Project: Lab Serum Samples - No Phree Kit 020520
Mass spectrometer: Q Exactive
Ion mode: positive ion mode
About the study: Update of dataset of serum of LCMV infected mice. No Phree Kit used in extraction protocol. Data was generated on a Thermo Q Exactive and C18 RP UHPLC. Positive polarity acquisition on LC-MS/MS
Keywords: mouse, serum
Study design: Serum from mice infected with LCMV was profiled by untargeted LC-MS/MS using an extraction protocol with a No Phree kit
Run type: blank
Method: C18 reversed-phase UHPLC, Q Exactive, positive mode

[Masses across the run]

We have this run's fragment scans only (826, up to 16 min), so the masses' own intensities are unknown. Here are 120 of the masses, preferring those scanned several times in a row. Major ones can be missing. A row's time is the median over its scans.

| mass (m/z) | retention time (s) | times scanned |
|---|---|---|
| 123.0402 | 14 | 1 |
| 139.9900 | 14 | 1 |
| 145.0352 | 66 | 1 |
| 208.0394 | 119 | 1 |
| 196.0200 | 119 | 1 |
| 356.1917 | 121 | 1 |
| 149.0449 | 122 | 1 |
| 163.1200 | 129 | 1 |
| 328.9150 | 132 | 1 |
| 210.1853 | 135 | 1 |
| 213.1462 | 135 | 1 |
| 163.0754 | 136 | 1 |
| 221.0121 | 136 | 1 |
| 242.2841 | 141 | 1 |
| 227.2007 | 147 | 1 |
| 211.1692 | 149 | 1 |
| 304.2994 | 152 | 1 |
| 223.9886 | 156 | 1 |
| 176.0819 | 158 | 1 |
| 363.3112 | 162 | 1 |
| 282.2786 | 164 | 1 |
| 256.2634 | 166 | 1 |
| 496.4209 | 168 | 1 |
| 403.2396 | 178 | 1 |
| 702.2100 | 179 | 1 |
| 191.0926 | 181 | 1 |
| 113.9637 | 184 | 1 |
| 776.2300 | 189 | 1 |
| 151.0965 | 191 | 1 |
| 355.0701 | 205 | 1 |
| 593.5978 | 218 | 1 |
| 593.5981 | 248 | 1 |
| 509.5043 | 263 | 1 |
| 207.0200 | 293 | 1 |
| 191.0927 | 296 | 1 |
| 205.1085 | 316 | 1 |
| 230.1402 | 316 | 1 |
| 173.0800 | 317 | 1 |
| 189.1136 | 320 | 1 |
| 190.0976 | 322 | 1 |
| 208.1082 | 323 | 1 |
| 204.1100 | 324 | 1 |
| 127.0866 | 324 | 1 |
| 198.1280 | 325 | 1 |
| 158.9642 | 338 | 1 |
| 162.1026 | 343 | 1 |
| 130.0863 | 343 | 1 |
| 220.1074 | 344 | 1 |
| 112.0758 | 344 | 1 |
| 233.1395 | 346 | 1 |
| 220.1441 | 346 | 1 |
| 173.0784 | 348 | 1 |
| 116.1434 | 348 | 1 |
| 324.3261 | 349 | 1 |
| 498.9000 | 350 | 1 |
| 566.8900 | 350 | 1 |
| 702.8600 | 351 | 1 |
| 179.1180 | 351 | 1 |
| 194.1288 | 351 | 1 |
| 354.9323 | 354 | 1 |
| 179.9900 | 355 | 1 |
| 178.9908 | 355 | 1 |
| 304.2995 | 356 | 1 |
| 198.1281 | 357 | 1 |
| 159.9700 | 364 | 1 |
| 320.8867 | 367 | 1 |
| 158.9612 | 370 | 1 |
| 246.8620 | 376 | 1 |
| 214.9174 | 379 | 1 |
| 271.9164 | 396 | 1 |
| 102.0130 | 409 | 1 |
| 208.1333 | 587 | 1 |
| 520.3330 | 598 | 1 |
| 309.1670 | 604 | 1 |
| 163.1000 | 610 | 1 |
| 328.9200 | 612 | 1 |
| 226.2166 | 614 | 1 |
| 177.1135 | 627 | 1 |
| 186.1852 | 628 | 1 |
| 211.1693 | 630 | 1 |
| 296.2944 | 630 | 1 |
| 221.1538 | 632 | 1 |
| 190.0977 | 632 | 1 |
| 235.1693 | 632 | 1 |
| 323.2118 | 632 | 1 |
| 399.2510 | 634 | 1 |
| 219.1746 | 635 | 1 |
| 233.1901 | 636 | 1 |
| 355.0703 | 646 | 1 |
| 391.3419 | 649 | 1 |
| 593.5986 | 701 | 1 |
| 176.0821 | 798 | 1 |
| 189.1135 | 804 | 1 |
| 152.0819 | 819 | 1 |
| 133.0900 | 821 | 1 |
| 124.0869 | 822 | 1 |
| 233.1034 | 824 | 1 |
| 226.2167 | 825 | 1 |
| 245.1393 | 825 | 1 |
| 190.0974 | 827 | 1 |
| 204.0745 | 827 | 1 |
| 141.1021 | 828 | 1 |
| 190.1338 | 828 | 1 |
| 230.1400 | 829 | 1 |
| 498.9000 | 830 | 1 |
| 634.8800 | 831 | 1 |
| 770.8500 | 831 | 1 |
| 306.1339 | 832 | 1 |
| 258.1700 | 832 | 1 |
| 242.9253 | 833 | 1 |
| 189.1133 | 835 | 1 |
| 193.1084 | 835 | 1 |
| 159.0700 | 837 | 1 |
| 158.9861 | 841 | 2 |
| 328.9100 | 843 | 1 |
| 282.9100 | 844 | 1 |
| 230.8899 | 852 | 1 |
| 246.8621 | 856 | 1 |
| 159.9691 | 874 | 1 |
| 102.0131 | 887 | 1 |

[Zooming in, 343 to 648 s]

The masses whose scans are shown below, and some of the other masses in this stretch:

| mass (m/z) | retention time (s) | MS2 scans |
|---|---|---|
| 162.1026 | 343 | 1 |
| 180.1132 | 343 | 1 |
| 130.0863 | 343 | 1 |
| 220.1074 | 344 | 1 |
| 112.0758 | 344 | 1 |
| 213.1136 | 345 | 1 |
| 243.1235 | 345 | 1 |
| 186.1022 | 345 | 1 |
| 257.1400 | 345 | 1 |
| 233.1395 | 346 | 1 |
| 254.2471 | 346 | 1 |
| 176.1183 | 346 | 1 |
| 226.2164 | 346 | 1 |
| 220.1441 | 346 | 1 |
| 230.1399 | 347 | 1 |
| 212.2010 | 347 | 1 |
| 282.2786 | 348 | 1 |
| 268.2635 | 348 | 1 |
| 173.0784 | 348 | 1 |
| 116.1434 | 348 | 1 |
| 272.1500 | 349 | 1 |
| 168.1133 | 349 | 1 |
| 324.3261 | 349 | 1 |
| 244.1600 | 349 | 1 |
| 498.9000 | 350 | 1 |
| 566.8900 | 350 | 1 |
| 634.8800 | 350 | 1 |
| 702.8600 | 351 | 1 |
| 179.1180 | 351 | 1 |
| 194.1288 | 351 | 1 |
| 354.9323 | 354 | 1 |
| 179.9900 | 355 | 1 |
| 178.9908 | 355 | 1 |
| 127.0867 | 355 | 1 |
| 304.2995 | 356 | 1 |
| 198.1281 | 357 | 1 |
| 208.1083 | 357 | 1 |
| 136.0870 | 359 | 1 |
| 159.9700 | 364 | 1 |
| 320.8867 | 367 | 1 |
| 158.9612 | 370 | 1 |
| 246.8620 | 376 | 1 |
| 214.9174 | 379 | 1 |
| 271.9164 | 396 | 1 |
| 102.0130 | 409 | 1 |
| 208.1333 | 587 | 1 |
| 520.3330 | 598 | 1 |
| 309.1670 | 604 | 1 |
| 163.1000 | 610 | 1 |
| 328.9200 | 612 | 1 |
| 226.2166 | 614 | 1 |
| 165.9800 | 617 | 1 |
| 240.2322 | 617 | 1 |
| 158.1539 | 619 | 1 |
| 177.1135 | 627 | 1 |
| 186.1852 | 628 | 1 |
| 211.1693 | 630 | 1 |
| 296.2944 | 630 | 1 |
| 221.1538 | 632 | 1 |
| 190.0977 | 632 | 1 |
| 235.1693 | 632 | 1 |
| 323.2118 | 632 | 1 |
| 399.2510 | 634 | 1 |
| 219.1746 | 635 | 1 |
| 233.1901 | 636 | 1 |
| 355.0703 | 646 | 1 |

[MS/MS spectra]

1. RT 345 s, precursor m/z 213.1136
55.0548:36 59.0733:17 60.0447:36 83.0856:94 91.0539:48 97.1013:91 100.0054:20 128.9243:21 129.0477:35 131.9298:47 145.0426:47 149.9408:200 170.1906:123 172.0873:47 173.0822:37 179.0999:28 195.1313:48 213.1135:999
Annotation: Composition C12H13N4+; not identified further. Another ion of the same compound would help confirm this.

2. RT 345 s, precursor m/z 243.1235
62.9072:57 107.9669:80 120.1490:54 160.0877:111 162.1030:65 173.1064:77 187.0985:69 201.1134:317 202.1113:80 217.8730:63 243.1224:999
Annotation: Neutral losses: C2H2O to 201.1134. Candidate ion formulas, none certain: C13H15N4O+ 0.24. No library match.

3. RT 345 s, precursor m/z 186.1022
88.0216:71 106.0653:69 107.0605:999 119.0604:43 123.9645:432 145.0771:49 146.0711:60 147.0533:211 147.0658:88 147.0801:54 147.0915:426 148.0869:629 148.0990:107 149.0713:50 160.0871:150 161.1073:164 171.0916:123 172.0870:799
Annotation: Candidate ion formulas, none certain: C11H12N3+ 0.51. The first would be C11H11N3 as [M+H]+. If C11H12N3+: assigned ions: 172.0870 C10H10N3+, 160.0871 C9H10N3+, 148.0869 C8H10N3+, 147.0915 C9H11N2+, 146.0711 C8H8N3+, 145.0771 C9H9N2+, 119.0604 C7H7N2+, 107.0605 C6H7N2+, 106.0653 C7H8N+. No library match.

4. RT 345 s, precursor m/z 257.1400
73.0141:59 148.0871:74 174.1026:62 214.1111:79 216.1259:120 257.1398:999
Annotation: Formula C14H16N4O ([M+H]+), rings plus double bonds: 9. No structure assigned.
Annotated peaks:
257.1398 precursor
216.1259 C13H16N2O+•
214.1111 C13H14N2O+•
174.1026 C10H12N3+ (loss of C4H5NO)
148.0871 C8H10N3+

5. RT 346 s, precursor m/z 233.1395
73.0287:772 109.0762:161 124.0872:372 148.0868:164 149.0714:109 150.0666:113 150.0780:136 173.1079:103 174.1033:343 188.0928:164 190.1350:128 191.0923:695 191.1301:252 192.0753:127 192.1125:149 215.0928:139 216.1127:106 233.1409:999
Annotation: Neutral losses: NH3 to 216.1127, C2H2O to 191.1301, C3H6 to 191.0923, HNCO to 190.1350. No formula scored well. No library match.

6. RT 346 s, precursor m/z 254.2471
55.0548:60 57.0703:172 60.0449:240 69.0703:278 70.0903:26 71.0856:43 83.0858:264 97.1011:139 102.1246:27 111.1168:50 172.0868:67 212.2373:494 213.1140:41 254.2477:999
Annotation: Ion C16H32NO+, likely [M+H]+ of C16H31NO; structure open. (p = 0.80).
Annotated peaks:
254.2477 precursor
212.2373 C14H30N+ (loss of C2H2O)
111.1168 C8H15+
97.1011 C7H13+
83.0858 C6H11+
71.0856 C5H11+
69.0703 C5H9+
60.0449 C2H6NO+
57.0703 C4H9+
55.0548 C4H7+

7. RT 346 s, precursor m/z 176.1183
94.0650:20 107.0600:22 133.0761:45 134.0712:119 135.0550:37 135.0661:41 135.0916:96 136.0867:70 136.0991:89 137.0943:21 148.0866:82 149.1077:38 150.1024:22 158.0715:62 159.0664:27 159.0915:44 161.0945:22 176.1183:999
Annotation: Ion formula probably C10H14N3+. The call may need more than this one scan. (p = 0.84).
Annotated peaks:
176.1183 precursor
161.0945 C9H11N3+•
159.0915 C10H11N2+ (loss of NH3)
150.1024 C8H12N3+ (loss of C2H2)
149.1077 C9H13N2+ (loss of HCN)
148.0866 C8H10N3+ (loss of C2H4)
137.0943 C7H11N3+•
136.0991 C8H12N2+•
136.0867 C7H10N3+ (loss of C3H4)
135.0916 C8H11N2+ (loss of C2H3N)
134.0712 C7H8N3+ (loss of C3H6)
133.0761 C8H9N2+ (loss of C2H5N)
107.0600 C6H7N2+ (loss of C4H7N)
94.0650 C6H8N+ (loss of C4H6N2)

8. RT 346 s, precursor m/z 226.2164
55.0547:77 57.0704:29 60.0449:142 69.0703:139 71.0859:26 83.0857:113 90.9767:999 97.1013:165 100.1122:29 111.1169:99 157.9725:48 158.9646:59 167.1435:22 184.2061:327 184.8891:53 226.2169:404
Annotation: Ion formula probably C14H28NO+.

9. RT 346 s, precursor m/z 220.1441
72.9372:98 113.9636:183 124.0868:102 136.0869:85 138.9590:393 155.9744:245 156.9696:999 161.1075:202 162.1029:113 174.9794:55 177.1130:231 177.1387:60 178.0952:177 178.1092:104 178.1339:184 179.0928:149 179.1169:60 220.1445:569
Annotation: Ion formula probably C12H18N3O+. The call may need more than this one scan. Some main peaks are unassigned, so the spectrum may be mixed.

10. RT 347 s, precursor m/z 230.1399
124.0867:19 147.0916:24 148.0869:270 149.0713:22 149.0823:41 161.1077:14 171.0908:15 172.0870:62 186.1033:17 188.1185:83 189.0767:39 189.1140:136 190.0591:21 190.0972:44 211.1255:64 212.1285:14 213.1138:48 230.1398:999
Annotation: Composition C12H16N5+; not identified further. (p = 0.99). Likely class: Diazines.
Annotated peaks:
230.1398 precursor
213.1138 C12H13N4+ (loss of NH3)
189.1140 C10H13N4+ (loss of C2H3N)
188.1185 C11H14N3+ (loss of CH2N2)
186.1033 C11H12N3+ (loss of CH4N2)
172.0870 C10H10N3+ (loss of C2H6N2)
161.1077 C10H13N2+ (loss of C2H3N3)
149.0823 C7H9N4+ (loss of C5H7N)
148.0869 C8H10N3+ (loss of C4H6N2)
147.0916 C9H11N2+ (loss of C3H5N3)
124.0867 C6H10N3+

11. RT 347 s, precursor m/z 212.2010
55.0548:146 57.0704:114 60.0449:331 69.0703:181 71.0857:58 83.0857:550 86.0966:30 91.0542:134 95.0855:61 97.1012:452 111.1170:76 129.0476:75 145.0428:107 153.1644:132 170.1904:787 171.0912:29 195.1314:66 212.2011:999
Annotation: Composition C13H26NO+; not identified further. (p = 1.00).
Annotated peaks:
212.2011 precursor
170.1904 C11H24N+ (loss of C2H2O)
153.1644 C11H21+ (loss of C2H5NO)
111.1170 C8H15+
97.1012 C7H13+
95.0855 C7H11+
91.0542 C7H7+
83.0857 C6H11+
71.0857 C5H11+
69.0703 C5H9+
60.0449 C2H6NO+
57.0704 C4H9+
55.0548 C4H7+

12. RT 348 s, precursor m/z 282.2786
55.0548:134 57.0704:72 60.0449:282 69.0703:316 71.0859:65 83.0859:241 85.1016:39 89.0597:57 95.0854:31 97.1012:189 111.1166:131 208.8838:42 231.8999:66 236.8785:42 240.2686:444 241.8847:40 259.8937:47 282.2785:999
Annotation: Neutral losses: C2H2O to 240.2686. Candidate ion formulas, none certain: C18H36NO+ 0.55. If C18H36NO+: peaks explained: 240.2686 C16H34N+, 111.1166 C8H15+, 97.1012 C7H13+, 95.0854 C7H11+, 85.1016 C6H13+, 83.0859 C6H11+, 71.0859 C5H11+, 69.0703 C5H9+, 60.0449 C2H6NO+, 57.0704 C4H9+, 55.0548 C4H7+. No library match.

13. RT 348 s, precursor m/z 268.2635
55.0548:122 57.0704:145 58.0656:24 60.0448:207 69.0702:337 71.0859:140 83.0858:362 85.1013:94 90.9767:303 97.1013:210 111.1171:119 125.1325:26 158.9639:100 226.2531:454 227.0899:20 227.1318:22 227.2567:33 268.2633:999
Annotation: Ion formula probably C17H34NO+. (p = 0.88).
Annotated peaks:
268.2633 precursor
226.2531 C15H32N+ (loss of C2H2O)
125.1325 C9H17+
111.1171 C8H15+
97.1013 C7H13+
85.1013 C6H13+
83.0858 C6H11+
71.0859 C5H11+
69.0702 C5H9+
60.0448 C2H6NO+
58.0656 C3H8N+
57.0704 C4H9+
55.0548 C4H7+

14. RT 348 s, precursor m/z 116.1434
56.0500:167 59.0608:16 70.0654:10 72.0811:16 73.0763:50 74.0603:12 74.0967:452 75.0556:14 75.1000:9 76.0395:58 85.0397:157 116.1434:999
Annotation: Ion C7H18N+, likely [M+H]+ of C7H17N; structure open. (p = 0.96). Likely class: Organonitrogen compounds.
Annotated peaks:
116.1434 precursor
74.0967 C4H12N+ (loss of C3H6)

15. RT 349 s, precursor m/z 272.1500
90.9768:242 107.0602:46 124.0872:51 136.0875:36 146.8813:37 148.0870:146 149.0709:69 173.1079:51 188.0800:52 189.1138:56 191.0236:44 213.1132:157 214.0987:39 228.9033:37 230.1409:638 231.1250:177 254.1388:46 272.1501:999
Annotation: Neutral losses: C2H2O to 230.1409. No formula scored well. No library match.

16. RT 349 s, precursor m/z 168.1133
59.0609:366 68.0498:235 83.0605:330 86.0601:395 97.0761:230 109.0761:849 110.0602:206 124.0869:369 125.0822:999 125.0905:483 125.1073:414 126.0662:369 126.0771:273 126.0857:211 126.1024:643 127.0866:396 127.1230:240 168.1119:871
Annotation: Neutral losses: C2H2O to 126.1024, C3H6 to 126.0662, HNCO to 125.1073. No formula scored well. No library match.

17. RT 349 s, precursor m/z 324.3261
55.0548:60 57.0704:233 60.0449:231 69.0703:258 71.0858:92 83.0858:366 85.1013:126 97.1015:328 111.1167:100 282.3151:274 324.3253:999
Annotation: No formula scored well. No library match.

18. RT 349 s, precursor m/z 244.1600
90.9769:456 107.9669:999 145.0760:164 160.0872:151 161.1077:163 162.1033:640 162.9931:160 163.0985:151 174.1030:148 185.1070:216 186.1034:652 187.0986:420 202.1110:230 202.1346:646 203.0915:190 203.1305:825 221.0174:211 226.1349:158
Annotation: No formula scored well. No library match.

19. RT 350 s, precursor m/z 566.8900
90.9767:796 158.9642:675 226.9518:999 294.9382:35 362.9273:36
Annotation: Reads as salt cluster ion. (p = 0.80)

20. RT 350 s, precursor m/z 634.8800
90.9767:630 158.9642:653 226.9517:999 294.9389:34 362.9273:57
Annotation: Reads as salt cluster ion. (p = 0.80)

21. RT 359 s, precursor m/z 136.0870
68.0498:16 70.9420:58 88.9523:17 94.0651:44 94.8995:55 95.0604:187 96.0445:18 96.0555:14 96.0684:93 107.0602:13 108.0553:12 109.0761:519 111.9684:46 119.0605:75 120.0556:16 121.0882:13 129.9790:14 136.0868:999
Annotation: Composition C7H10N3+; not identified further. (p = 1.00).
Annotated peaks:
136.0868 precursor
119.0605 C7H7N2+ (loss of NH3)
109.0761 C6H9N2+ (loss of HCN)
95.0604 C5H7N2+ (loss of C2H3N)
94.0651 C6H8N+ (loss of CH2N2)

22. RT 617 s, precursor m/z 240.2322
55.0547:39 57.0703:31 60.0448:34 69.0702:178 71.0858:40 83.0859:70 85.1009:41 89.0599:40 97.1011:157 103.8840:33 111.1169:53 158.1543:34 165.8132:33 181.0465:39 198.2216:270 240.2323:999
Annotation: Composition C15H30NO+; not identified further. (p = 1.00).
Annotated peaks:
240.2323 precursor
198.2216 C13H28N+ (loss of C2H2O)
158.1543 C9H20NO+ (loss of C6H10)
111.1169 C8H15+
97.1011 C7H13+
85.1009 C6H13+
83.0859 C6H11+
71.0858 C5H11+
69.0702 C5H9+
60.0448 C2H6NO+
57.0703 C4H9+
55.0547 C4H7+

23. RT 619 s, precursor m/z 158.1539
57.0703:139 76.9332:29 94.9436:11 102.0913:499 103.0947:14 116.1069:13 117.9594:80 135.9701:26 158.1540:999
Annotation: Ion C9H20NO+, likely [M+H]+ of C9H19NO; structure open. (p = 0.97).
Annotated peaks:
158.1540 precursor
102.0913 C5H12NO+ (loss of C4H8)
57.0703 C4H9+

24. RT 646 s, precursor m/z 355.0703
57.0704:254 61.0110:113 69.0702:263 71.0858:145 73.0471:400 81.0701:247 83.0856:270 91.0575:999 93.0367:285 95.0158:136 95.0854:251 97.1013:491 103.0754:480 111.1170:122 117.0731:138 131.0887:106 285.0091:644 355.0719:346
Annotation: No formula scored well. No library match.

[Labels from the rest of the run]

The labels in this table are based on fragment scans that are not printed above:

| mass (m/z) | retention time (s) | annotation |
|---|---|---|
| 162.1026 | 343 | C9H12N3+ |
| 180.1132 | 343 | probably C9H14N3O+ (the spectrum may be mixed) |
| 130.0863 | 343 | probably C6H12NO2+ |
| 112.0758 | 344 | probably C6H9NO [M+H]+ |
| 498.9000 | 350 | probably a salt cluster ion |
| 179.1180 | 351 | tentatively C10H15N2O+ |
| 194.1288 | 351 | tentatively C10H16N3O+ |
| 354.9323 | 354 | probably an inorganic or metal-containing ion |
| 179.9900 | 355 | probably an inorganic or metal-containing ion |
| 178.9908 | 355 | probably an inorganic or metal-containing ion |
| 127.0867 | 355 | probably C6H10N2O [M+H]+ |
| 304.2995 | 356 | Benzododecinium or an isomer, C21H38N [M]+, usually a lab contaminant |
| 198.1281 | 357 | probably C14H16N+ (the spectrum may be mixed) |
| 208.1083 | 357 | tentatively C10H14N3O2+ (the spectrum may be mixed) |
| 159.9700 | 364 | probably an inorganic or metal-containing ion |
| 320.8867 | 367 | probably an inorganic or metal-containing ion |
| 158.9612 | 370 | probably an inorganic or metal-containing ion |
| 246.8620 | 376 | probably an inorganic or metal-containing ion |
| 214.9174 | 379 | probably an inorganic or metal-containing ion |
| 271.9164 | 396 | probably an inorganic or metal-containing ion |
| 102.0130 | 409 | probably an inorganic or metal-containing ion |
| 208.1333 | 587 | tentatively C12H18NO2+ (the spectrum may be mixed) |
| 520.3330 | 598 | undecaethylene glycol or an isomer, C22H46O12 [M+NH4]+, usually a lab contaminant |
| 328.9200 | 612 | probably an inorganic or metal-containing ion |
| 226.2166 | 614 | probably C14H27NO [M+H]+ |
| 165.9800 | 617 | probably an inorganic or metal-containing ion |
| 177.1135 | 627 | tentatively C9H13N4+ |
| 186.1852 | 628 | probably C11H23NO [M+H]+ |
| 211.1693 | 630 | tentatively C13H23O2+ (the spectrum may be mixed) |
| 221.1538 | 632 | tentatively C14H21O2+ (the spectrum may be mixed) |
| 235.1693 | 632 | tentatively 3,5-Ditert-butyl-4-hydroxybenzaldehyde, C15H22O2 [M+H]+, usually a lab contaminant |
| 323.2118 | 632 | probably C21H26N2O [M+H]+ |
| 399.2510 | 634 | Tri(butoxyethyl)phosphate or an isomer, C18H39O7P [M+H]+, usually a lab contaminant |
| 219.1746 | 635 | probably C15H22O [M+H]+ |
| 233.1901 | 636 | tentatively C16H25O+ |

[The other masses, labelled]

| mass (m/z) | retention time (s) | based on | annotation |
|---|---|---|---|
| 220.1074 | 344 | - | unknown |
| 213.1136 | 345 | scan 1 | probably C12H13N4+ |
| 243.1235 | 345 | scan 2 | unknown |
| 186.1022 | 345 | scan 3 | unknown |
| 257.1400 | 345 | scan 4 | probably C14H16N4O [M+H]+ |
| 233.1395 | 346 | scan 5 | unknown |
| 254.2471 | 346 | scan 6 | probably C16H31NO [M+H]+ |
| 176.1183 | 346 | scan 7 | tentatively C10H14N3+ |
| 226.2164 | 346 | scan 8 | tentatively C14H28NO+ |
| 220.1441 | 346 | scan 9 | tentatively C12H18N3O+ (the spectrum may be mixed) |
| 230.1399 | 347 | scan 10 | C12H16N5+ |
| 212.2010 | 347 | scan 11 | C13H26NO+ |
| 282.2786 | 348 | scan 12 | unknown |
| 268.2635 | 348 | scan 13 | tentatively C17H34NO+ |
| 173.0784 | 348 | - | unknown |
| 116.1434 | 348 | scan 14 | probably C7H17N [M+H]+ |
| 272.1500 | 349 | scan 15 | unknown |
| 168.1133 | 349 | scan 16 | unknown |
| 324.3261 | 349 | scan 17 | unknown |
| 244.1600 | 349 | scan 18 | unknown |
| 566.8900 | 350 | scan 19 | probably a salt cluster ion |
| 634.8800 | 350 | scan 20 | probably a salt cluster ion |
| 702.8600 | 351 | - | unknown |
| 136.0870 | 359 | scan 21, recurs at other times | C7H10N3+ (perhaps background, or a peak's tail) |
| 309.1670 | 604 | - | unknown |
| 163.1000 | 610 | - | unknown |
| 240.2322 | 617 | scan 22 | C15H30NO+ |
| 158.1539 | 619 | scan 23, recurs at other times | probably C9H19NO [M+H]+ (perhaps background, or a peak's tail) |
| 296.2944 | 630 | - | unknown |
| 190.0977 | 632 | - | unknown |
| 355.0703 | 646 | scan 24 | unknown |